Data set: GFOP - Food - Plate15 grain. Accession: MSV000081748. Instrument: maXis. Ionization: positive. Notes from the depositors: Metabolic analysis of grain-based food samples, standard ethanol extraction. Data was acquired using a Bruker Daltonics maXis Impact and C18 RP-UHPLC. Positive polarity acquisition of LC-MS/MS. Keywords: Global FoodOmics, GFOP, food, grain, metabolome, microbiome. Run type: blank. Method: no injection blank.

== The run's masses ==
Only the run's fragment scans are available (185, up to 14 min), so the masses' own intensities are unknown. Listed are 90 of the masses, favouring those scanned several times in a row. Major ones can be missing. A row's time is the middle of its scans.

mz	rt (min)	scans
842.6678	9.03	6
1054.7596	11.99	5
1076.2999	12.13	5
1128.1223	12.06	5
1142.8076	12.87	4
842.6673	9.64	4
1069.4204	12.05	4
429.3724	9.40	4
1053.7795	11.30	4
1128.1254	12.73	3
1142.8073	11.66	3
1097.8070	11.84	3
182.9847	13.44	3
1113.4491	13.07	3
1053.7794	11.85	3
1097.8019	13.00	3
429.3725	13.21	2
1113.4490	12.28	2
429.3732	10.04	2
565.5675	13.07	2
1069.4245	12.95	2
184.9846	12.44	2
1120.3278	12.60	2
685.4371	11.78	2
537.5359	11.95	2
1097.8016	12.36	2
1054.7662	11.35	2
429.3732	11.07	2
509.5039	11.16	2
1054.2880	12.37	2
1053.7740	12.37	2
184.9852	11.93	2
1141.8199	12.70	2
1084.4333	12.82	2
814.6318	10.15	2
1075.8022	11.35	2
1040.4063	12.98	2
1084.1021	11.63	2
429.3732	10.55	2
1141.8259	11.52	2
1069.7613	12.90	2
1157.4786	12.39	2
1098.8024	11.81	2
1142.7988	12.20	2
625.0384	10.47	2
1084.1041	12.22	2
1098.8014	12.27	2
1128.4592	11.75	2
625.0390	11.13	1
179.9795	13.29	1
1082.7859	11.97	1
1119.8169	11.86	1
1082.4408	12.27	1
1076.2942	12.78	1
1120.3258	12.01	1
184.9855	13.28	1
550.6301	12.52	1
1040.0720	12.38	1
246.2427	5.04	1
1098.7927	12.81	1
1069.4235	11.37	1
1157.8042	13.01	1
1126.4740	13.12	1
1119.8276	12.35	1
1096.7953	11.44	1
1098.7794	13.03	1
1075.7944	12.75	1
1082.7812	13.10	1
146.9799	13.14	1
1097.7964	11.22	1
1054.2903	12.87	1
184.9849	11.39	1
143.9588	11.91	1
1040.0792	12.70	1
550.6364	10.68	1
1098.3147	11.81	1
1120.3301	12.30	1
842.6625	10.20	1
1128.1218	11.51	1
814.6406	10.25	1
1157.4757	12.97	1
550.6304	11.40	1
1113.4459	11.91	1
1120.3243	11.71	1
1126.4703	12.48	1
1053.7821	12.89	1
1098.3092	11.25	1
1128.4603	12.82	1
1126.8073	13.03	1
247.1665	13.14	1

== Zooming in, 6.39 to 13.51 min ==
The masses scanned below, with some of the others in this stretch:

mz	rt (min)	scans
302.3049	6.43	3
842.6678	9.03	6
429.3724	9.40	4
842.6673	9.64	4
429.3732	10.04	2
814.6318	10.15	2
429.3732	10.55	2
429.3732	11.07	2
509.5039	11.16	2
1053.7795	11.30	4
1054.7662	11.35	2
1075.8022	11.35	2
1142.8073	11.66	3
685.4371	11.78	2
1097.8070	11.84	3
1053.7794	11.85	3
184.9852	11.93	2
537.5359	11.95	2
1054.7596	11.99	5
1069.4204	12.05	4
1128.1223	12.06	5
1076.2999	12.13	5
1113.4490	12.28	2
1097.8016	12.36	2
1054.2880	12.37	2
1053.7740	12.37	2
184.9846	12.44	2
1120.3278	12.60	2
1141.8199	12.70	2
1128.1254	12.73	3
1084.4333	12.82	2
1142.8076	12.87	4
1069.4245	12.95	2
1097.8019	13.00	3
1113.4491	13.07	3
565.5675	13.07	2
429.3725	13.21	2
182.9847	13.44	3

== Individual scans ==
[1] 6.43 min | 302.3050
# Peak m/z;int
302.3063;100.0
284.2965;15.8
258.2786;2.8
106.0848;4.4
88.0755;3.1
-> Ion C18H40NO2+, likely [M+H]+ of C18H39NO2; structure open.

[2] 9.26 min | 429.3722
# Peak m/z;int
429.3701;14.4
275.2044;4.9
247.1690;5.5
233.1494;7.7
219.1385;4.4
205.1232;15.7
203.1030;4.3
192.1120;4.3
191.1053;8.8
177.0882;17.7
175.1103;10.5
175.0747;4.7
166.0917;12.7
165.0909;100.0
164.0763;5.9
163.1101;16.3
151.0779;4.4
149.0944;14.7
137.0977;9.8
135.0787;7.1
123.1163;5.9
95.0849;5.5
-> Composition C29H49O2+; not identified further. This scan alone may not settle the call.
Fragment ions:
  95.0849 = C7H11+
  123.1163 = C9H15+
  165.0909 = C10H13O2+
  175.0747 = C11H11O2+
  205.1232 = C13H17O2+
  219.1385 = C14H19O2+
  247.1690 = C16H23O2+
  429.3701 = precursor

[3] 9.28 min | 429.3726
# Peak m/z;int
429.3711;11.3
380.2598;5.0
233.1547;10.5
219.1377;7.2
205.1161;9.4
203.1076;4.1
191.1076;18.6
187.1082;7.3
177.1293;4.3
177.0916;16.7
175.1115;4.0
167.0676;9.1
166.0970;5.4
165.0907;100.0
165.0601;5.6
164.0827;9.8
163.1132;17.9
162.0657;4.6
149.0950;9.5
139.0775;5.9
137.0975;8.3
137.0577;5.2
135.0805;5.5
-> Composition C29H49O2+; not identified further. This scan alone may not settle the call.
Fragment ions:
  135.0805 = C9H11O+
  165.0907 = C10H13O2+
  175.1115 = C12H15O+
  177.0916 = C11H13O2+
  191.1076 = C12H15O2+
  203.1076 = C13H15O2+
  219.1377 = C14H19O2+
  233.1547 = C15H21O2+
  429.3711 = precursor

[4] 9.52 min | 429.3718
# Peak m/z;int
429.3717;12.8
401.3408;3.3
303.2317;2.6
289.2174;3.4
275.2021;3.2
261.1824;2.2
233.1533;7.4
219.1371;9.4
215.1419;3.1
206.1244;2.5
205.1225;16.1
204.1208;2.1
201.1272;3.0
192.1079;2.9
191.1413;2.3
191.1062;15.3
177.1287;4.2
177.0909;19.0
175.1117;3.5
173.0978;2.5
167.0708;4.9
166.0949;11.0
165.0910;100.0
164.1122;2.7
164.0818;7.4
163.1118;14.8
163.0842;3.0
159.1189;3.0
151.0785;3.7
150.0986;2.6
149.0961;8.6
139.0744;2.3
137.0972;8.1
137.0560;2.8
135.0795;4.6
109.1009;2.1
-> Best ion formula, uncertain: C29H49O2+.
Fragment ions:
  135.0795 = C9H11O+
  149.0961 = C10H13O+
  163.1118 = C11H15O+
  165.0910 = C10H13O2+
  177.0909 = C11H13O2+
  191.1062 = C12H15O2+
  205.1225 = C13H17O2+
  219.1371 = C14H19O2+
  233.1533 = C15H21O2+
  429.3717 = precursor

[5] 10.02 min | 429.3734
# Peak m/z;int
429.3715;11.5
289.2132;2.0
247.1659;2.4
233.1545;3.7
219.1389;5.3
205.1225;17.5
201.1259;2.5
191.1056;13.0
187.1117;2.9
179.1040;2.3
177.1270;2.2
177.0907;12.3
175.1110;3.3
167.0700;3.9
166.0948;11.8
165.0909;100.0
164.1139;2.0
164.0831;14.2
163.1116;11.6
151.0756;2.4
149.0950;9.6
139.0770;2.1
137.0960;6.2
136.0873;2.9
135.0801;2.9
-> Ion C29H49O2+, likely [M+H]+ of C29H48O2; structure open. Class: Prenol lipids.
Fragment ions:
  137.0960 = C9H13O+
  163.1116 = C11H15O+
  164.0831 = C10H12O2+•
  165.0909 = C10H13O2+
  177.0907 = C11H13O2+
  191.1056 = C12H15O2+
  205.1225 = C13H17O2+
  219.1389 = C14H19O2+
  429.3715 = precursor

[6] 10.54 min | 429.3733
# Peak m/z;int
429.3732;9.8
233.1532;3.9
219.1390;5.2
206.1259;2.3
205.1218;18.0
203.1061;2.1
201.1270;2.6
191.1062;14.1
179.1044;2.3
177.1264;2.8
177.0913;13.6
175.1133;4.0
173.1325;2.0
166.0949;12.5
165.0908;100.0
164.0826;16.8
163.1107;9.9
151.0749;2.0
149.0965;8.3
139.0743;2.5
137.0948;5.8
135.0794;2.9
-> Ion C29H49O2+, likely [M+H]+ of C29H48O2; structure open. Class: Prenol lipids.
Fragment ions:
  149.0965 = C10H13O+
  163.1107 = C11H15O+
  164.0826 = C10H12O2+•
  165.0908 = C10H13O2+
  177.0913 = C11H13O2+
  191.1062 = C12H15O2+
  205.1218 = C13H17O2+
  219.1390 = C14H19O2+
  429.3732 = precursor

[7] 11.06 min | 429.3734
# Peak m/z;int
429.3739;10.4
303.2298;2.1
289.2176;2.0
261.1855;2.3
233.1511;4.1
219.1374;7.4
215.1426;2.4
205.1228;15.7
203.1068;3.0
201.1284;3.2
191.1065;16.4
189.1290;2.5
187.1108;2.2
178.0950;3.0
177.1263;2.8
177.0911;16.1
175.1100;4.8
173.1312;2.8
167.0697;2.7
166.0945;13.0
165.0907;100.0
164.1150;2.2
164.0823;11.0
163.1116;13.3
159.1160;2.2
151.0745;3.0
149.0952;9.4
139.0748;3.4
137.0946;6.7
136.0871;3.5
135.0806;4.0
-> Ion C29H49O2+, likely [M+H]+ of C29H48O2; structure open. Class: Prenol lipids.
Fragment ions:
  135.0806 = C9H11O+
  149.0952 = C10H13O+
  163.1116 = C11H15O+
  164.0823 = C10H12O2+•
  165.0907 = C10H13O2+
  177.0911 = C11H13O2+
  191.1065 = C12H15O2+
  205.1228 = C13H17O2+
  219.1374 = C14H19O2+
  429.3739 = precursor

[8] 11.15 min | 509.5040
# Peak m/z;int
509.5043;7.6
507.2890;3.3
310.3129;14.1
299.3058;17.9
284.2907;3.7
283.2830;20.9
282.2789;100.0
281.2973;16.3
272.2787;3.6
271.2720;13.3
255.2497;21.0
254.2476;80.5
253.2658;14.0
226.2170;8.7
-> Tentative formulas, best first: C32H65N2O2+, score 0.35.

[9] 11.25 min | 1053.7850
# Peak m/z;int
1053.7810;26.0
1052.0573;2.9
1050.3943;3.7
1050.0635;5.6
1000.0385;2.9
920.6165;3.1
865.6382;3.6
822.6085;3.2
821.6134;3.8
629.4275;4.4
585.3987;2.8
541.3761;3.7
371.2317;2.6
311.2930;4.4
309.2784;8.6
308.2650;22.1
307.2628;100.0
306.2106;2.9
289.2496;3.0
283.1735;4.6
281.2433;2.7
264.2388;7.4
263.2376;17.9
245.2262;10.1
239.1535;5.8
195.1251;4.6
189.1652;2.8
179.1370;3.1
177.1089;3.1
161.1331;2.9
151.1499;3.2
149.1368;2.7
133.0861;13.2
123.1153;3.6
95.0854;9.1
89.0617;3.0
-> Low-mass fragments fit 95.0854 C7H11+.

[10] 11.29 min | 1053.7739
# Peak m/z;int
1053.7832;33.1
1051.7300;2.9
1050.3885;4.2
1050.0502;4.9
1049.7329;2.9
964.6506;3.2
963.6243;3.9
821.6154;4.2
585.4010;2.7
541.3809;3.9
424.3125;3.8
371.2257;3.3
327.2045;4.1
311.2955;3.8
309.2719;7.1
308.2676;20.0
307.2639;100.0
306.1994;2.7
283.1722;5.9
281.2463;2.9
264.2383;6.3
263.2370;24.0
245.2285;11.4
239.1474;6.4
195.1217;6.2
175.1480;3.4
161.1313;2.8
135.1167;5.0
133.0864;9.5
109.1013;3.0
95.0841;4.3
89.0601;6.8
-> Low-mass fragments fit 89.0601 C4H9O2+.

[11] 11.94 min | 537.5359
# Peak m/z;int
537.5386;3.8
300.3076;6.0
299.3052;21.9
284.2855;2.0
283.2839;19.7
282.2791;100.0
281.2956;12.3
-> Tentatively N-[2-(hexadecanoylamino)ethyl]hexadecanamide, CCCCCCCCCCCCCCCC(=O)NCCNC(=O)CCCCCCCCCCCCCCC or a related isomer (C34H68N2O2, [M+H]+). Class: Fatty Acyls.
Fragment ions:
  281.2956 = C18H37N2+
  282.2791 = C18H36NO+
  299.3052 = C18H39N2O+
  537.5386 = precursor

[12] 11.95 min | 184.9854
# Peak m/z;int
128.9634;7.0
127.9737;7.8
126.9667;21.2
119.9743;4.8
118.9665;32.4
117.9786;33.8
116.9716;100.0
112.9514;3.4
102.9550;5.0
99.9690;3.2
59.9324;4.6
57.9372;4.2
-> Likely inorganic or metal-containing ion.

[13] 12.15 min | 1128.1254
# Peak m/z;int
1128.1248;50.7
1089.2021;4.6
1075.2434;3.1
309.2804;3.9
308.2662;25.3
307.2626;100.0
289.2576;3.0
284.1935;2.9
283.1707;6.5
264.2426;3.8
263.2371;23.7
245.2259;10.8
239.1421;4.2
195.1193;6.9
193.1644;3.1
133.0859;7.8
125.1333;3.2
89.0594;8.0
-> Low-mass fragments fit 89.0594 C4H9O2+.

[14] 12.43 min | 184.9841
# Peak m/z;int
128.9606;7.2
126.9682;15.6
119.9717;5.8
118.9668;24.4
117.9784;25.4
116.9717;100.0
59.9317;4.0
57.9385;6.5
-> Likely inorganic or metal-containing ion.

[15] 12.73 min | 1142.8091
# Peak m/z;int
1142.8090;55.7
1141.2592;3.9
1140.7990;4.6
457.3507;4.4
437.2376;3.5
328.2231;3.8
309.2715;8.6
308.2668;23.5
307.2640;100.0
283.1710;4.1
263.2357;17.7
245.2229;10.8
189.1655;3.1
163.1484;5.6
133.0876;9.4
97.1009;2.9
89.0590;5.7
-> Low-mass fragments fit 163.1484 C12H19+, 89.0590 C4H9O2+.

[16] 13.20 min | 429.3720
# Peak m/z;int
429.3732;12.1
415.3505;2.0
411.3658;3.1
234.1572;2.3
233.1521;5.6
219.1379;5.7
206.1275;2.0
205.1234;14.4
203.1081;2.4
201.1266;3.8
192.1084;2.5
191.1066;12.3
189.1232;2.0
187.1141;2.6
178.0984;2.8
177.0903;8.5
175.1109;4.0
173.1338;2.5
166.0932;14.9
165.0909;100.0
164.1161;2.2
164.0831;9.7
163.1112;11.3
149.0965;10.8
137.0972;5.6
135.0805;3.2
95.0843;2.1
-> Ion C29H49O2+, likely [M+H]+ of C29H48O2; structure open. Class: Prenol lipids.
Fragment ions:
  149.0965 = C10H13O+
  163.1112 = C11H15O+
  165.0909 = C10H13O2+
  177.0903 = C11H13O2+
  191.1066 = C12H15O2+
  219.1379 = C14H19O2+
  429.3732 = precursor

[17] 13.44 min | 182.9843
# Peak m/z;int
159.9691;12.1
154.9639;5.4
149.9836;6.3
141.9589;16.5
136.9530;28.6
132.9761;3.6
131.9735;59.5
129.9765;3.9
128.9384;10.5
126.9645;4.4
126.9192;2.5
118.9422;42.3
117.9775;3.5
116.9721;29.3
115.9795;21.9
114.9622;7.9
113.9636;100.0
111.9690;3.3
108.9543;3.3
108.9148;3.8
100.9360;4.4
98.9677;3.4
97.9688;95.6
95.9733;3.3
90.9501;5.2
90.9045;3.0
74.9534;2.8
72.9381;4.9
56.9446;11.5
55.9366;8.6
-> Likely inorganic or metal-containing ion.

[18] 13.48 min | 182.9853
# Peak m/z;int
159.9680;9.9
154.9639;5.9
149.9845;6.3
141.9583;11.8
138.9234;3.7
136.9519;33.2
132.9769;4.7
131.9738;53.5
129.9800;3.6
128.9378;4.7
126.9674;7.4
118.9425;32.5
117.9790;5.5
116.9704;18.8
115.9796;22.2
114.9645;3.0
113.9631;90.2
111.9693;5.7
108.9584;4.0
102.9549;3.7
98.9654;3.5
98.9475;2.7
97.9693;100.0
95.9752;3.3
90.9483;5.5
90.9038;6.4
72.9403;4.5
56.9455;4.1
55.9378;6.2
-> Likely inorganic or metal-containing ion.

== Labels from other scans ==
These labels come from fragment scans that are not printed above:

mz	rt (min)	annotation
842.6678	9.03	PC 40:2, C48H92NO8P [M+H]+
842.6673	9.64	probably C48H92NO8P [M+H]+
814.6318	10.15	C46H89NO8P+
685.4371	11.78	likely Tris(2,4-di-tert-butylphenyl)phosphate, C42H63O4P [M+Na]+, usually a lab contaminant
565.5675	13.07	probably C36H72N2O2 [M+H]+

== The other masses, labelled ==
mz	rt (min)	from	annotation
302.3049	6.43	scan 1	probably C18H39NO2 [M+H]+
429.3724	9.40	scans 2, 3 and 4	probably C29H49O2+
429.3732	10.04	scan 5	probably C29H48O2 [M+H]+
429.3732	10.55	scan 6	probably C29H48O2 [M+H]+
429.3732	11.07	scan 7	probably C29H48O2 [M+H]+
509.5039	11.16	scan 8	unknown
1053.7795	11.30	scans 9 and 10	unknown
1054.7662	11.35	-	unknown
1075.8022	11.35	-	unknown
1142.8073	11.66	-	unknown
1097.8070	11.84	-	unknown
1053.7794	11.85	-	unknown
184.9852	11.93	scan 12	probably an inorganic or metal-containing ion
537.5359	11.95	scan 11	tentatively N-[2-(hexadecanoylamino)ethyl]hexadecanamide or an isomer, C34H68N2O2 [M+H]+, usually a lab contaminant
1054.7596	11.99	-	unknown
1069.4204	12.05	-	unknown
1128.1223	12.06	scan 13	unknown
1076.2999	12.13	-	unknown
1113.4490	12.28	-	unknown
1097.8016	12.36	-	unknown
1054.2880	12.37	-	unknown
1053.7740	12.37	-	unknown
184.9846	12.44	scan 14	probably an inorganic or metal-containing ion
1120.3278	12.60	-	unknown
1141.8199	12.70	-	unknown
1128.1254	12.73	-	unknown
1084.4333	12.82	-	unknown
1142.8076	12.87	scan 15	unknown
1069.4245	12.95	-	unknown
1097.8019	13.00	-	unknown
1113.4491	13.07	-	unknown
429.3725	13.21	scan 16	probably C29H48O2 [M+H]+
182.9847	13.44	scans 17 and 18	probably an inorganic or metal-containing ion